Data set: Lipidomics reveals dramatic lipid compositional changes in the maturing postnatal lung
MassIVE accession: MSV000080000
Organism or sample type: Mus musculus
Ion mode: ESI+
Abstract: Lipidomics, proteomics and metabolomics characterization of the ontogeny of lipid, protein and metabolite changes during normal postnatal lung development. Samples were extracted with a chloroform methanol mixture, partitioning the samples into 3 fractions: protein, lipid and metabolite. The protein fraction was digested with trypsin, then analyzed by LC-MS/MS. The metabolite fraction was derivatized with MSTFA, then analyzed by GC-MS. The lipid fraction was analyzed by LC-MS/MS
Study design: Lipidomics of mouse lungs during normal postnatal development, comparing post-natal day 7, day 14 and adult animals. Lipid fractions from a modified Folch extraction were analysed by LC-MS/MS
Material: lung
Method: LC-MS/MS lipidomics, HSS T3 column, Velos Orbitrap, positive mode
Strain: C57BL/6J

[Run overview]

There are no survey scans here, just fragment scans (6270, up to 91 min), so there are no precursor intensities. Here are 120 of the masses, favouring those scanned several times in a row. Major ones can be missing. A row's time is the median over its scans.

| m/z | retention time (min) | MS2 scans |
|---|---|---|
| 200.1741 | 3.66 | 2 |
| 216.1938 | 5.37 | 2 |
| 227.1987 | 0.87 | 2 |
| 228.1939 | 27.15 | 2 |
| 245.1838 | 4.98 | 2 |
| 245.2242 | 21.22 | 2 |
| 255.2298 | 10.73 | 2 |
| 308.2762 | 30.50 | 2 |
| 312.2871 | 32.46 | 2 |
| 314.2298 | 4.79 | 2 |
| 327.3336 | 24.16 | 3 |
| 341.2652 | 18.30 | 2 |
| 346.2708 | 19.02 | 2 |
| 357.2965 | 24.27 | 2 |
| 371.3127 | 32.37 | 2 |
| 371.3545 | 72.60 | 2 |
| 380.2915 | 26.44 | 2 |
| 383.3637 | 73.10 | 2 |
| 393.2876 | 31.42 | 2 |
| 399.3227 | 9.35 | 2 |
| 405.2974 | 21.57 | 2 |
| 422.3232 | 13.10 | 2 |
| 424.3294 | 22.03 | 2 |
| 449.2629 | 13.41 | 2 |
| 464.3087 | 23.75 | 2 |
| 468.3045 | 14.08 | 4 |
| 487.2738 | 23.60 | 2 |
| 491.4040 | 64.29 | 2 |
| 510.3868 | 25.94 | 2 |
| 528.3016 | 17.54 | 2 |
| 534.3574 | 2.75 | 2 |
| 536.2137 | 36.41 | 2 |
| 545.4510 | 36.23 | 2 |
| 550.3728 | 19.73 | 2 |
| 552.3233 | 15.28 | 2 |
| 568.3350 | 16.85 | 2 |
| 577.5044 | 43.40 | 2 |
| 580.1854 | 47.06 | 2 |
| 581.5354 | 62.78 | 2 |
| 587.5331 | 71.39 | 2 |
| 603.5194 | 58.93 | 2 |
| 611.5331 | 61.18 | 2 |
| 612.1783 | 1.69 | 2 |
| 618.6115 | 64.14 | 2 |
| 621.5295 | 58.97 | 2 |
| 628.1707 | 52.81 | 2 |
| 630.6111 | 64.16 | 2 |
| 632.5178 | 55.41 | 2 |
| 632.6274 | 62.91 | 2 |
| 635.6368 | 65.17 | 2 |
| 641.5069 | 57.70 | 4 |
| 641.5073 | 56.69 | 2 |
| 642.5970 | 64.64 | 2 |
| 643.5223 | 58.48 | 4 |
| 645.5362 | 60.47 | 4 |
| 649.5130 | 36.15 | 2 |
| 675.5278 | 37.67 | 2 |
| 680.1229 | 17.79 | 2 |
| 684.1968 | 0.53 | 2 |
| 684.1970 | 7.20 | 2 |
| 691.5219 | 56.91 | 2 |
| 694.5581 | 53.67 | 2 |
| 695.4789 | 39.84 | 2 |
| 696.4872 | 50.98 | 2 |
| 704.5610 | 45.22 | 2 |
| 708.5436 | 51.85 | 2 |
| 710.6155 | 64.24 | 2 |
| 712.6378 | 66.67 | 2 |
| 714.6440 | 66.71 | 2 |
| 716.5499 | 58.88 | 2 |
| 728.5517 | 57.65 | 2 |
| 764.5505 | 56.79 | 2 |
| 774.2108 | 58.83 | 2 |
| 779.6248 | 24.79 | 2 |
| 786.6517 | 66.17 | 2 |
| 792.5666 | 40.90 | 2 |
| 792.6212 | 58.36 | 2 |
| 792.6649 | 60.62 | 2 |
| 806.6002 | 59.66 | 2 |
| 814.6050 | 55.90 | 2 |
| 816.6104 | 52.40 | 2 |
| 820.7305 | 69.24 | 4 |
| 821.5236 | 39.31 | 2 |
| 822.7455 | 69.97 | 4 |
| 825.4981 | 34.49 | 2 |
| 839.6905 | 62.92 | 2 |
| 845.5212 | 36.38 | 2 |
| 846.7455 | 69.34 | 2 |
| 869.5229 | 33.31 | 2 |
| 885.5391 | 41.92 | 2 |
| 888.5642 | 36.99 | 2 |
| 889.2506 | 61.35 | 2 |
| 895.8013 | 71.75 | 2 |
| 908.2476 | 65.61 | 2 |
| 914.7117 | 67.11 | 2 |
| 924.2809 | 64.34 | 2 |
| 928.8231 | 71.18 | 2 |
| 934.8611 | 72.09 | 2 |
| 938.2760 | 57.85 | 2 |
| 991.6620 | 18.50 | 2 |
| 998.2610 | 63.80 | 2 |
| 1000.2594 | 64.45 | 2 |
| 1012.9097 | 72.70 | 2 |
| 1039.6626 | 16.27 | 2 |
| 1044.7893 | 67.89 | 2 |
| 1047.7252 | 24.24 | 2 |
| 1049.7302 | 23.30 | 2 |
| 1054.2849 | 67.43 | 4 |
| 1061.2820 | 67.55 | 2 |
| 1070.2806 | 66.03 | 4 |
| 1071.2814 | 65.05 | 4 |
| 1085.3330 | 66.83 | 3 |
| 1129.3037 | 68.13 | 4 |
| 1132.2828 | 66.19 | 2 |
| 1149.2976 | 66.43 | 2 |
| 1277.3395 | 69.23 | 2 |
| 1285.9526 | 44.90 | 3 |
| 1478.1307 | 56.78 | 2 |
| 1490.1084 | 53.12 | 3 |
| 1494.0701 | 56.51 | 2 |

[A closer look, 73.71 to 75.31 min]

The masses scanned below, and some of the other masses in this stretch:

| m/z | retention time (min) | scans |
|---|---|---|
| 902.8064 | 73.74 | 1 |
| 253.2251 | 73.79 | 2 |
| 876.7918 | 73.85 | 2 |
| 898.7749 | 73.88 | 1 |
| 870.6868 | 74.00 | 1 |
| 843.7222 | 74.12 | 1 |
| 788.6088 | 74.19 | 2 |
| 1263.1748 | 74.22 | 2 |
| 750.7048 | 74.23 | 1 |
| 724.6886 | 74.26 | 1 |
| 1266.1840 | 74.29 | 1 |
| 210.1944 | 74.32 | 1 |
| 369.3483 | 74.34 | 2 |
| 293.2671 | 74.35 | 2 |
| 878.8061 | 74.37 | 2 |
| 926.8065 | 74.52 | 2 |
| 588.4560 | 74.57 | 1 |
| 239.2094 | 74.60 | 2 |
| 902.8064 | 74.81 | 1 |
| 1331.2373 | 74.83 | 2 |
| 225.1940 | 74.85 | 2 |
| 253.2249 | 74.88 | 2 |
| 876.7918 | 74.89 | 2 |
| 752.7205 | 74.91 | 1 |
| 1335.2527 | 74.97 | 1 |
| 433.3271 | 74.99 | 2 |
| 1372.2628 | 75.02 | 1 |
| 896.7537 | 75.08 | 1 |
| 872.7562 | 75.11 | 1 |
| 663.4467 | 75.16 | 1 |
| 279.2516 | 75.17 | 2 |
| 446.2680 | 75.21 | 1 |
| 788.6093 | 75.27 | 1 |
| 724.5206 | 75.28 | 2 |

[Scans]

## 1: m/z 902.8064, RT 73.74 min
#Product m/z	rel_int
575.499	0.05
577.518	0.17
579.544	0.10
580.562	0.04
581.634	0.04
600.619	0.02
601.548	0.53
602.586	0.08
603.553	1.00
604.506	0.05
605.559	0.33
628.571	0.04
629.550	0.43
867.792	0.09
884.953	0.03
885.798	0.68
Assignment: Best ion formula, uncertain: C57H108NO6+. This scan alone may not settle the call.

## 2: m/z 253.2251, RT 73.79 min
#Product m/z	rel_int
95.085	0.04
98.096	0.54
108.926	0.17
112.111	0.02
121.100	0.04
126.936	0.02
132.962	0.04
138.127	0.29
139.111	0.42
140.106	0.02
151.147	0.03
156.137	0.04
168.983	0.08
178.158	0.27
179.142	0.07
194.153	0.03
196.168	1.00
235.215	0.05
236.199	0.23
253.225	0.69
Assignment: The ion is C15H29N2O+. (p = 0.99).
Annotated peaks:
- 98.096 C6H12N+
- 138.127 C9H16N+
- 139.111 C9H15O+
- 178.158 C12H20N+ loss of C3H9NO
- 179.142 C12H19O+ loss of C3H10N2
- 196.168 C12H22NO+ loss of C3H7N
- 235.215 C15H27N2+ loss of H2O
- 236.199 C15H26NO+ loss of NH3
- 253.225 C15H29N2O+ precursor

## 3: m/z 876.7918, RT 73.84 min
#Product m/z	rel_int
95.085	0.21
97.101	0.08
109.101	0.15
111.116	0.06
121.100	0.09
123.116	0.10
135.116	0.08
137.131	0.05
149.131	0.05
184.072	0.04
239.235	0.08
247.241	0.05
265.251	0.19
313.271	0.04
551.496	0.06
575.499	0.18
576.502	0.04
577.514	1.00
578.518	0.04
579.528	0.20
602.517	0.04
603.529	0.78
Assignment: triacylglycerol; TG 52:2; C55H102O6; [M+NH4]+.
Annotated peaks:
- 95.085 C7H11+
- 97.101 C7H13+
- 109.101 C8H13+
- 111.116 C8H15+
- 121.100 C9H13+
- 123.116 C9H15+
- 135.116 C10H15+
- 137.131 C10H17+
- 149.131 C11H17+
- 239.235 C16H31O+
- 247.241 C18H31+
- 265.251 C18H33O+
- 313.271 C19H37O3+
- 575.499 C37H67O4+
- 577.514 C37H69O4+
- 603.529 C39H71O4+

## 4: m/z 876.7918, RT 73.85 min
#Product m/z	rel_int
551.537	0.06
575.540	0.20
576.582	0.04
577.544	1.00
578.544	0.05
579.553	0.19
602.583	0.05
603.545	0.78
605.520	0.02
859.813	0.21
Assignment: The ion is C55H106NO6+. This scan alone may not settle the call.

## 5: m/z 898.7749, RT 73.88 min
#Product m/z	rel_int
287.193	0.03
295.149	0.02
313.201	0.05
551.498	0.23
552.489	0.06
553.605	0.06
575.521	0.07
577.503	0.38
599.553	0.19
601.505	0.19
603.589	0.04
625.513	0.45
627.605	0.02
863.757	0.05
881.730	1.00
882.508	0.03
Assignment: Best ion formula, uncertain: C55H105NNaO6+. Another ion of the same compound would help confirm this.

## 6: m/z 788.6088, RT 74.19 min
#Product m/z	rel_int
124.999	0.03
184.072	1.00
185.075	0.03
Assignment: Ion C44H87NO8P+, likely [M+H]+ of C44H86NO8P; structure open. (p = 0.99). Likely class: Glycerophospholipids.
Annotated peaks:
- 184.072 C5H15NO4P+

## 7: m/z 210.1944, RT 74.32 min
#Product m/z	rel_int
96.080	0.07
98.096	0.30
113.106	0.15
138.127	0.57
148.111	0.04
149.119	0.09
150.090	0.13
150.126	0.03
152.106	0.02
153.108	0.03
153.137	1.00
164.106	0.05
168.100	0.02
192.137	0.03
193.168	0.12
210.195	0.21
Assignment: Ion C12H24N3+, likely [M+H]+ of C12H23N3; structure open. (p = 0.85).
Annotated peaks:
- 96.080 C6H10N+
- 98.096 C6H12N+
- 113.106 C6H13N2+ loss of C6H11N
- 138.127 C9H16N+ loss of C3H8N2
- 153.137 C9H17N2+ loss of C3H7N
- 193.168 C12H21N2+ loss of NH3
- 210.195 C12H24N3+ precursor

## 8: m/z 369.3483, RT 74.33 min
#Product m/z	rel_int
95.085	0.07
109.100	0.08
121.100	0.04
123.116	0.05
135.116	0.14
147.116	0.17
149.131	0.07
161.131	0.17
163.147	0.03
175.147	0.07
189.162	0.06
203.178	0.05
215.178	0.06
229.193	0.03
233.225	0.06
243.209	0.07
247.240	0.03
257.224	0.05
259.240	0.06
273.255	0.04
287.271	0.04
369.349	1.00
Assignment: The ion is C27H45+. (p = 1.00). Likely class: Steroids and steroid derivatives.
Annotated peaks:
- 95.085 C7H11+
- 109.100 C8H13+
- 121.100 C9H13+
- 123.116 C9H15+
- 135.116 C10H15+
- 147.116 C11H15+
- 149.131 C11H17+
- 161.131 C12H17+
- 163.147 C12H19+
- 175.147 C13H19+
- 189.162 C14H21+
- 203.178 C15H23+
- 215.178 C16H23+
- 229.193 C17H25+
- 233.225 C17H29+
- 243.209 C18H27+
- 247.240 C18H31+
- 257.224 C19H29+
- 259.240 C19H31+
- 273.255 C20H33+ loss of C7H12
- 287.271 C21H35+ loss of C6H10
- 369.349 C27H45+ precursor

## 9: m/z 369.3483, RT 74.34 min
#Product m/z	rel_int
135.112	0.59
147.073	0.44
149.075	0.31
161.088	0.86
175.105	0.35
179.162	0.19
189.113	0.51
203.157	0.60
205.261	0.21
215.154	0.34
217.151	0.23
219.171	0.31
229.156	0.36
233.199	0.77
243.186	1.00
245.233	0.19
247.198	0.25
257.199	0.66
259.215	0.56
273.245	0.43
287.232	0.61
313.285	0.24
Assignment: The ion is C27H45+. This scan alone may not settle the call. Much of the strong signal is not assigned to this ion.

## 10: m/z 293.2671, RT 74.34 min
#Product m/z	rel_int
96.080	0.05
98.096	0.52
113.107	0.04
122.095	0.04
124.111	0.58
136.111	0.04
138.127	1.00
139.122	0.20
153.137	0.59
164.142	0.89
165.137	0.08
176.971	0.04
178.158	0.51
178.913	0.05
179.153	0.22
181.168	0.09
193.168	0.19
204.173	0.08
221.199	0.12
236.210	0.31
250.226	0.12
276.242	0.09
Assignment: Ion C17H33N4+, likely [M+H]+ of C17H32N4; structure open. (p = 0.95).
Annotated peaks:
- 96.080 C6H10N+
- 98.096 C6H12N+
- 113.107 C6H13N2+
- 124.111 C8H14N+
- 138.127 C9H16N+
- 139.122 C8H15N2+
- 153.137 C9H17N2+
- 164.142 C11H18N+
- 165.137 C10H17N2+
- 178.158 C12H20N+
- 179.153 C11H19N2+
- 181.168 C11H21N2+
- 193.168 C12H21N2+
- 204.173 C14H22N+ loss of C3H11N3
- 221.199 C14H25N2+ loss of C3H8N2
- 236.210 C14H26N3+ loss of C3H7N
- 250.226 C15H28N3+ loss of C2H5N
- 276.242 C17H30N3+ loss of NH3

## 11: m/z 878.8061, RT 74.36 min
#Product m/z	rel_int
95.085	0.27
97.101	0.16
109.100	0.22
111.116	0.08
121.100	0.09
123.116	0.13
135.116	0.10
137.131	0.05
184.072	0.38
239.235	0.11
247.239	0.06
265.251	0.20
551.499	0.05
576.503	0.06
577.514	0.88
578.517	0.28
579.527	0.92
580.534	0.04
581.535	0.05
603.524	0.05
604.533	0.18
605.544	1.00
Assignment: Level 3: TG 52:1 | C55H104O6 | [M+NH4]+.
Annotated peaks:
- 95.085 C7H11+
- 97.101 C7H13+
- 109.100 C8H13+
- 111.116 C8H15+
- 121.100 C9H13+
- 123.116 C9H15+
- 135.116 C10H15+
- 137.131 C10H17+
- 239.235 C16H31O+
- 247.239 C18H31+
- 265.251 C18H33O+
- 551.499 C35H67O4+
- 577.514 C37H69O4+
- 605.544 C39H73O4+

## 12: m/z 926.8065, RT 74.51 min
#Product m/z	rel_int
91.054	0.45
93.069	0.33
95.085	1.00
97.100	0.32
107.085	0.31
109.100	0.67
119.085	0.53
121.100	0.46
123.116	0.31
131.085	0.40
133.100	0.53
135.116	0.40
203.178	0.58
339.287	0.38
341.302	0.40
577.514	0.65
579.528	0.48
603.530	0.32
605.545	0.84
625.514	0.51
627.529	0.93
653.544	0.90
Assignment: Lipid: TG 56:5 (C59H104O6, [M+NH4]+).
Annotated peaks:
- 91.054 C7H7+
- 93.069 C7H9+
- 95.085 C7H11+
- 97.100 C7H13+
- 107.085 C8H11+
- 109.100 C8H13+
- 119.085 C9H11+
- 121.100 C9H13+
- 123.116 C9H15+
- 131.085 C10H11+
- 133.100 C10H13+
- 135.116 C10H15+
- 203.178 C15H23+
- 339.287 C21H39O3+
- 341.302 C21H41O3+
- 577.514 C37H69O4+
- 603.530 C39H71O4+
- 605.545 C39H73O4+
- 625.514 C41H69O4+
- 627.529 C41H71O4+
- 653.544 C43H73O4+

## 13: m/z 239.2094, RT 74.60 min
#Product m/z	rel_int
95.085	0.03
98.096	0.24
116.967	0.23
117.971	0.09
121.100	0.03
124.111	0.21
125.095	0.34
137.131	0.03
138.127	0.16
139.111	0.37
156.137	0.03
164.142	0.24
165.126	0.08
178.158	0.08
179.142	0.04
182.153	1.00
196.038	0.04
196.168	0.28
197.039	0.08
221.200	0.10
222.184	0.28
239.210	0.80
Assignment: Ion C14H27N2O+, likely [M+H]+ of C14H26N2O; structure open. (p = 0.71).
Annotated peaks:
- 98.096 C6H12N+
- 124.111 C8H14N+
- 125.095 C8H13O+
- 138.127 C9H16N+
- 139.111 C9H15O+
- 164.142 C11H18N+ loss of C3H9NO
- 165.126 C11H17O+ loss of C3H10N2
- 178.158 C12H20N+ loss of C2H7NO
- 182.153 C11H20NO+ loss of C3H7N
- 196.168 C12H22NO+ loss of C2H5N
- 221.200 C14H25N2+ loss of H2O
- 222.184 C14H24NO+ loss of NH3
- 239.210 C14H27N2O+ precursor

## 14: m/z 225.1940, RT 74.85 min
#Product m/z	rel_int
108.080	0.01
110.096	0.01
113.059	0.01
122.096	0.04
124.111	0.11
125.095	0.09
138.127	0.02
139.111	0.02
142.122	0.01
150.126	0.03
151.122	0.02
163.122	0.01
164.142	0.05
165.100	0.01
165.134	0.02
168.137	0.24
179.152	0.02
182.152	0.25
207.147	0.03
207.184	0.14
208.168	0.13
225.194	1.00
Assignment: Ion C13H25N2O+, likely [M+H]+ of C13H24N2O; structure open. (p = 0.79).
Annotated peaks:
- 108.080 C7H10N+
- 110.096 C7H12N+
- 122.096 C8H12N+
- 124.111 C8H14N+
- 125.095 C8H13O+
- 138.127 C9H16N+ loss of C4H9NO
- 139.111 C9H15O+ loss of C4H10N2
- 142.122 C8H16NO+ loss of C5H9N
- 150.126 C10H16N+ loss of C3H9NO
- 151.122 C9H15N2+ loss of C4H10O
- 164.142 C11H18N+ loss of C2H7NO
- 168.137 C10H18NO+ loss of C3H7N
- 179.152 C11H19N2+ loss of C2H6O
- 182.152 C11H20NO+ loss of C2H5N
- 207.184 C13H23N2+ loss of H2O
- 208.168 C13H22NO+ loss of NH3
- 225.194 C13H25N2O+ precursor

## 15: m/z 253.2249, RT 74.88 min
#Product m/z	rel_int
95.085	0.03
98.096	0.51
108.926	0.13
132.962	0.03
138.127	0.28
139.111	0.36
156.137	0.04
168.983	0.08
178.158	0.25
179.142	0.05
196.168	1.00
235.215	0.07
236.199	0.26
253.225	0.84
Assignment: The ion is C15H29N2O+. (p = 0.99).
Annotated peaks:
- 98.096 C6H12N+
- 138.127 C9H16N+
- 139.111 C9H15O+
- 156.137 C9H18NO+ loss of C6H11N
- 178.158 C12H20N+ loss of C3H9NO
- 179.142 C12H19O+ loss of C3H10N2
- 196.168 C12H22NO+ loss of C3H7N
- 235.215 C15H27N2+ loss of H2O
- 236.199 C15H26NO+ loss of NH3
- 253.225 C15H29N2O+ precursor

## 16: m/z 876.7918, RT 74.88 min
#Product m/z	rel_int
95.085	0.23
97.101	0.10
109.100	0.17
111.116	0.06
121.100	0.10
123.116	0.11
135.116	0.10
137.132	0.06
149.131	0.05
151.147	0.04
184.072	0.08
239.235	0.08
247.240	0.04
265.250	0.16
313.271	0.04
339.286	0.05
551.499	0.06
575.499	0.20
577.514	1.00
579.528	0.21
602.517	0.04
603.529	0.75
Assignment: [M+NH4]+ of TG 52:2, C55H102O6 (rule-based lipid annotation).
Annotated peaks:
- 95.085 C7H11+
- 97.101 C7H13+
- 109.100 C8H13+
- 111.116 C8H15+
- 121.100 C9H13+
- 123.116 C9H15+
- 135.116 C10H15+
- 137.132 C10H17+
- 149.131 C11H17+
- 151.147 C11H19+
- 239.235 C16H31O+
- 247.240 C18H31+
- 265.250 C18H33O+
- 313.271 C19H37O3+
- 339.286 C21H39O3+
- 551.499 C35H67O4+
- 575.499 C37H67O4+
- 577.514 C37H69O4+
- 603.529 C39H71O4+

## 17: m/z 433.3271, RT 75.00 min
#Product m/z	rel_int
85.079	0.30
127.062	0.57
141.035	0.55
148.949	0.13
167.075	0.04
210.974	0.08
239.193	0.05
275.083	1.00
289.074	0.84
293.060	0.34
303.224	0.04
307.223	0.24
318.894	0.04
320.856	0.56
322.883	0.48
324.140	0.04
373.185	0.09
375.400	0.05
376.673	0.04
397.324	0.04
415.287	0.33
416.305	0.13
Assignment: Best ion formula, uncertain: C27H45O4+. Much of the strong signal is not assigned to this ion.

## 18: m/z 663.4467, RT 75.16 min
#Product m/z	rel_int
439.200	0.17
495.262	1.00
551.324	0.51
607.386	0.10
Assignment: [M+H]+ of C42H63O4P; probably Tris(2,4-di-tert-butylphenyl)phosphate, CC(C)(C)c1ccc(OP(=O)(Oc2ccc(C(C)(C)C)cc2C(C)(C)C)Oc2ccc(C(C)(C)C)cc2C(C)(C)C)c(C(C)(C)C)c1 or a near isomer. (p = 0.75). Likely class: Organic phosphoric acids and derivatives.
Annotated peaks:
- 439.200 C26H32O4P+
- 495.262 C30H40O4P+
- 551.324 C34H48O4P+
- 607.386 C38H56O4P+ loss of C4H8
Candidates for C42H63O4P [M+H]+, with the chance of each:
- Tris(2,4-di-tert-butylphenyl)phosphate, CC(C)(C)c1ccc(OP(=O)(Oc2ccc(C(C)(C)C)cc2C(C)(C)C)Oc2ccc(C(C)(C)C)cc2C(C)(C)C)c(C(C)(C)C)c1 (0.40)
- tris(3,5-ditert-butylphenyl) phosphate, CC(C)(C)c1cc(OP(=O)(Oc2cc(C(C)(C)C)cc(C(C)(C)C)c2)Oc2cc(C(C)(C)C)cc(C(C)(C)C)c2)cc(C(C)(C)C)c1 (0.04)
- not listed (0.56)

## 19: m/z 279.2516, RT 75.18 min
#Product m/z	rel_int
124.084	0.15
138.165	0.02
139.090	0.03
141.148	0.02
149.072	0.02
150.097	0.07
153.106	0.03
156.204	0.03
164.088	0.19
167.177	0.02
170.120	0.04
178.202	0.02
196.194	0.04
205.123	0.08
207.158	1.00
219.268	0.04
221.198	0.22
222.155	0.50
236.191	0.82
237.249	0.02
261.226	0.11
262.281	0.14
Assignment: Best ion formula, uncertain: C16H31N4+. This scan alone may not settle the call. Much of the strong signal is not assigned to this ion.

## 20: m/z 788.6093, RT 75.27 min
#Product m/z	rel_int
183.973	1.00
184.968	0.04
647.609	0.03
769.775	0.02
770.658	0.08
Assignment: Best ion formula, uncertain: C44H87NO8P+. Much of the strong signal is not assigned to this ion.

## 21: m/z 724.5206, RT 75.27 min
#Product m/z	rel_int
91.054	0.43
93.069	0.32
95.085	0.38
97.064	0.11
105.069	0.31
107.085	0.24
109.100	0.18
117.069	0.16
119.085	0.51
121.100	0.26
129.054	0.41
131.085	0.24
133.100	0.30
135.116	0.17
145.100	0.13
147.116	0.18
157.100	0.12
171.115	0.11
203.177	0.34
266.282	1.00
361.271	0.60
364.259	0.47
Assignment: The ion is C41H75NO7P+. (p = 1.00). Likely class: Glycerophospholipids.
Annotated peaks:
- 91.054 C7H7+
- 93.069 C7H9+
- 95.085 C7H11+
- 97.064 C6H9O+
- 105.069 C8H9+
- 107.085 C8H11+
- 109.100 C8H13+
- 117.069 C9H9+
- 119.085 C9H11+
- 121.100 C9H13+
- 129.054 C6H9O3+
- 131.085 C10H11+
- 133.100 C10H13+
- 135.116 C10H15+
- 145.100 C11H13+
- 147.116 C11H15+
- 157.100 C12H13+
- 171.115 C13H15+
- 203.177 C15H23+
- 266.282 C18H36N+
- 361.271 C23H37O3+
- 364.259 C18H39NO4P+

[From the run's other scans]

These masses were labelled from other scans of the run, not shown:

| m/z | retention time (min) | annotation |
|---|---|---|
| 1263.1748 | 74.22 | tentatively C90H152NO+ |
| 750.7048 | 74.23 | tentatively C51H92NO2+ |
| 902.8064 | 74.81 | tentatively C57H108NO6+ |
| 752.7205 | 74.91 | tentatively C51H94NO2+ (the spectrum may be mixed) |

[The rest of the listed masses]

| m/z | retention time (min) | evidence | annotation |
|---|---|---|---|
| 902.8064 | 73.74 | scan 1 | tentatively C57H108NO6+ |
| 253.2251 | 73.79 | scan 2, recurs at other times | C15H29N2O+ (perhaps background, or a peak's tail) |
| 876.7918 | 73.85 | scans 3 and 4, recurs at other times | TG 52:2, C55H102O6 [M+NH4]+ (perhaps background, or a peak's tail) |
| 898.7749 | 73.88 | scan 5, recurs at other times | tentatively C55H105NNaO6+ (perhaps background, or a peak's tail) |
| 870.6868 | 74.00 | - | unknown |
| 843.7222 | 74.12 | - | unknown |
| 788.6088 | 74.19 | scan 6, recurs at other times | probably C44H86NO8P [M+H]+ (perhaps background, or a peak's tail) |
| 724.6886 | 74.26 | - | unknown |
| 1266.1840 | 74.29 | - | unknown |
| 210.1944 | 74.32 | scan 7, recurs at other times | probably C12H23N3 [M+H]+ (perhaps background, or a peak's tail) |
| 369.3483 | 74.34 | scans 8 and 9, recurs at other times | C27H45+ (perhaps background, or a peak's tail) |
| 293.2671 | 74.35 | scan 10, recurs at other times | probably C17H32N4 [M+H]+ (perhaps background, or a peak's tail) |
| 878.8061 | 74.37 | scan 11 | TG 52:1, C55H104O6 [M+NH4]+ |
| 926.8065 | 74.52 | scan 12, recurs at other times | TG 56:5, C59H104O6 [M+NH4]+ (perhaps background, or a peak's tail) |
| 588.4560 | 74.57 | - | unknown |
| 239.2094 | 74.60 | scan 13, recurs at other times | probably C14H26N2O [M+H]+ (perhaps background, or a peak's tail) |
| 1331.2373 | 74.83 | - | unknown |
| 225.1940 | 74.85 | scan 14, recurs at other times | probably C13H24N2O [M+H]+ (perhaps background, or a peak's tail) |
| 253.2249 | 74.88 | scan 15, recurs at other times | C15H29N2O+ (perhaps background, or a peak's tail) |
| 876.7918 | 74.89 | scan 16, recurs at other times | TG 52:2, C55H102O6 [M+NH4]+ (perhaps background, or a peak's tail) |
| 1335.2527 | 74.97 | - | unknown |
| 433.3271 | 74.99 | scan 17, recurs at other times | tentatively C27H45O4+ (the spectrum may be mixed) (perhaps background, or a peak's tail) |
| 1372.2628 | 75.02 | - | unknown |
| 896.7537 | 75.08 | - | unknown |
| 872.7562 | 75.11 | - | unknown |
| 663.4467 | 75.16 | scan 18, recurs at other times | likely Tris(2,4-di-tert-butylphenyl)phosphate or an isomer, C42H63O4P [M+H]+, usually a lab contaminant (perhaps background, or a peak's tail) |
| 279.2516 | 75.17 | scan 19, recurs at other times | tentatively C16H31N4+ (the spectrum may be mixed) (perhaps background, or a peak's tail) |
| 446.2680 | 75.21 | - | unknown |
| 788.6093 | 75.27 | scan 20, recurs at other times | tentatively C44H87NO8P+ (the spectrum may be mixed) (perhaps background, or a peak's tail) |
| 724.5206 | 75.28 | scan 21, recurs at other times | C41H75NO7P+ (perhaps background, or a peak's tail) |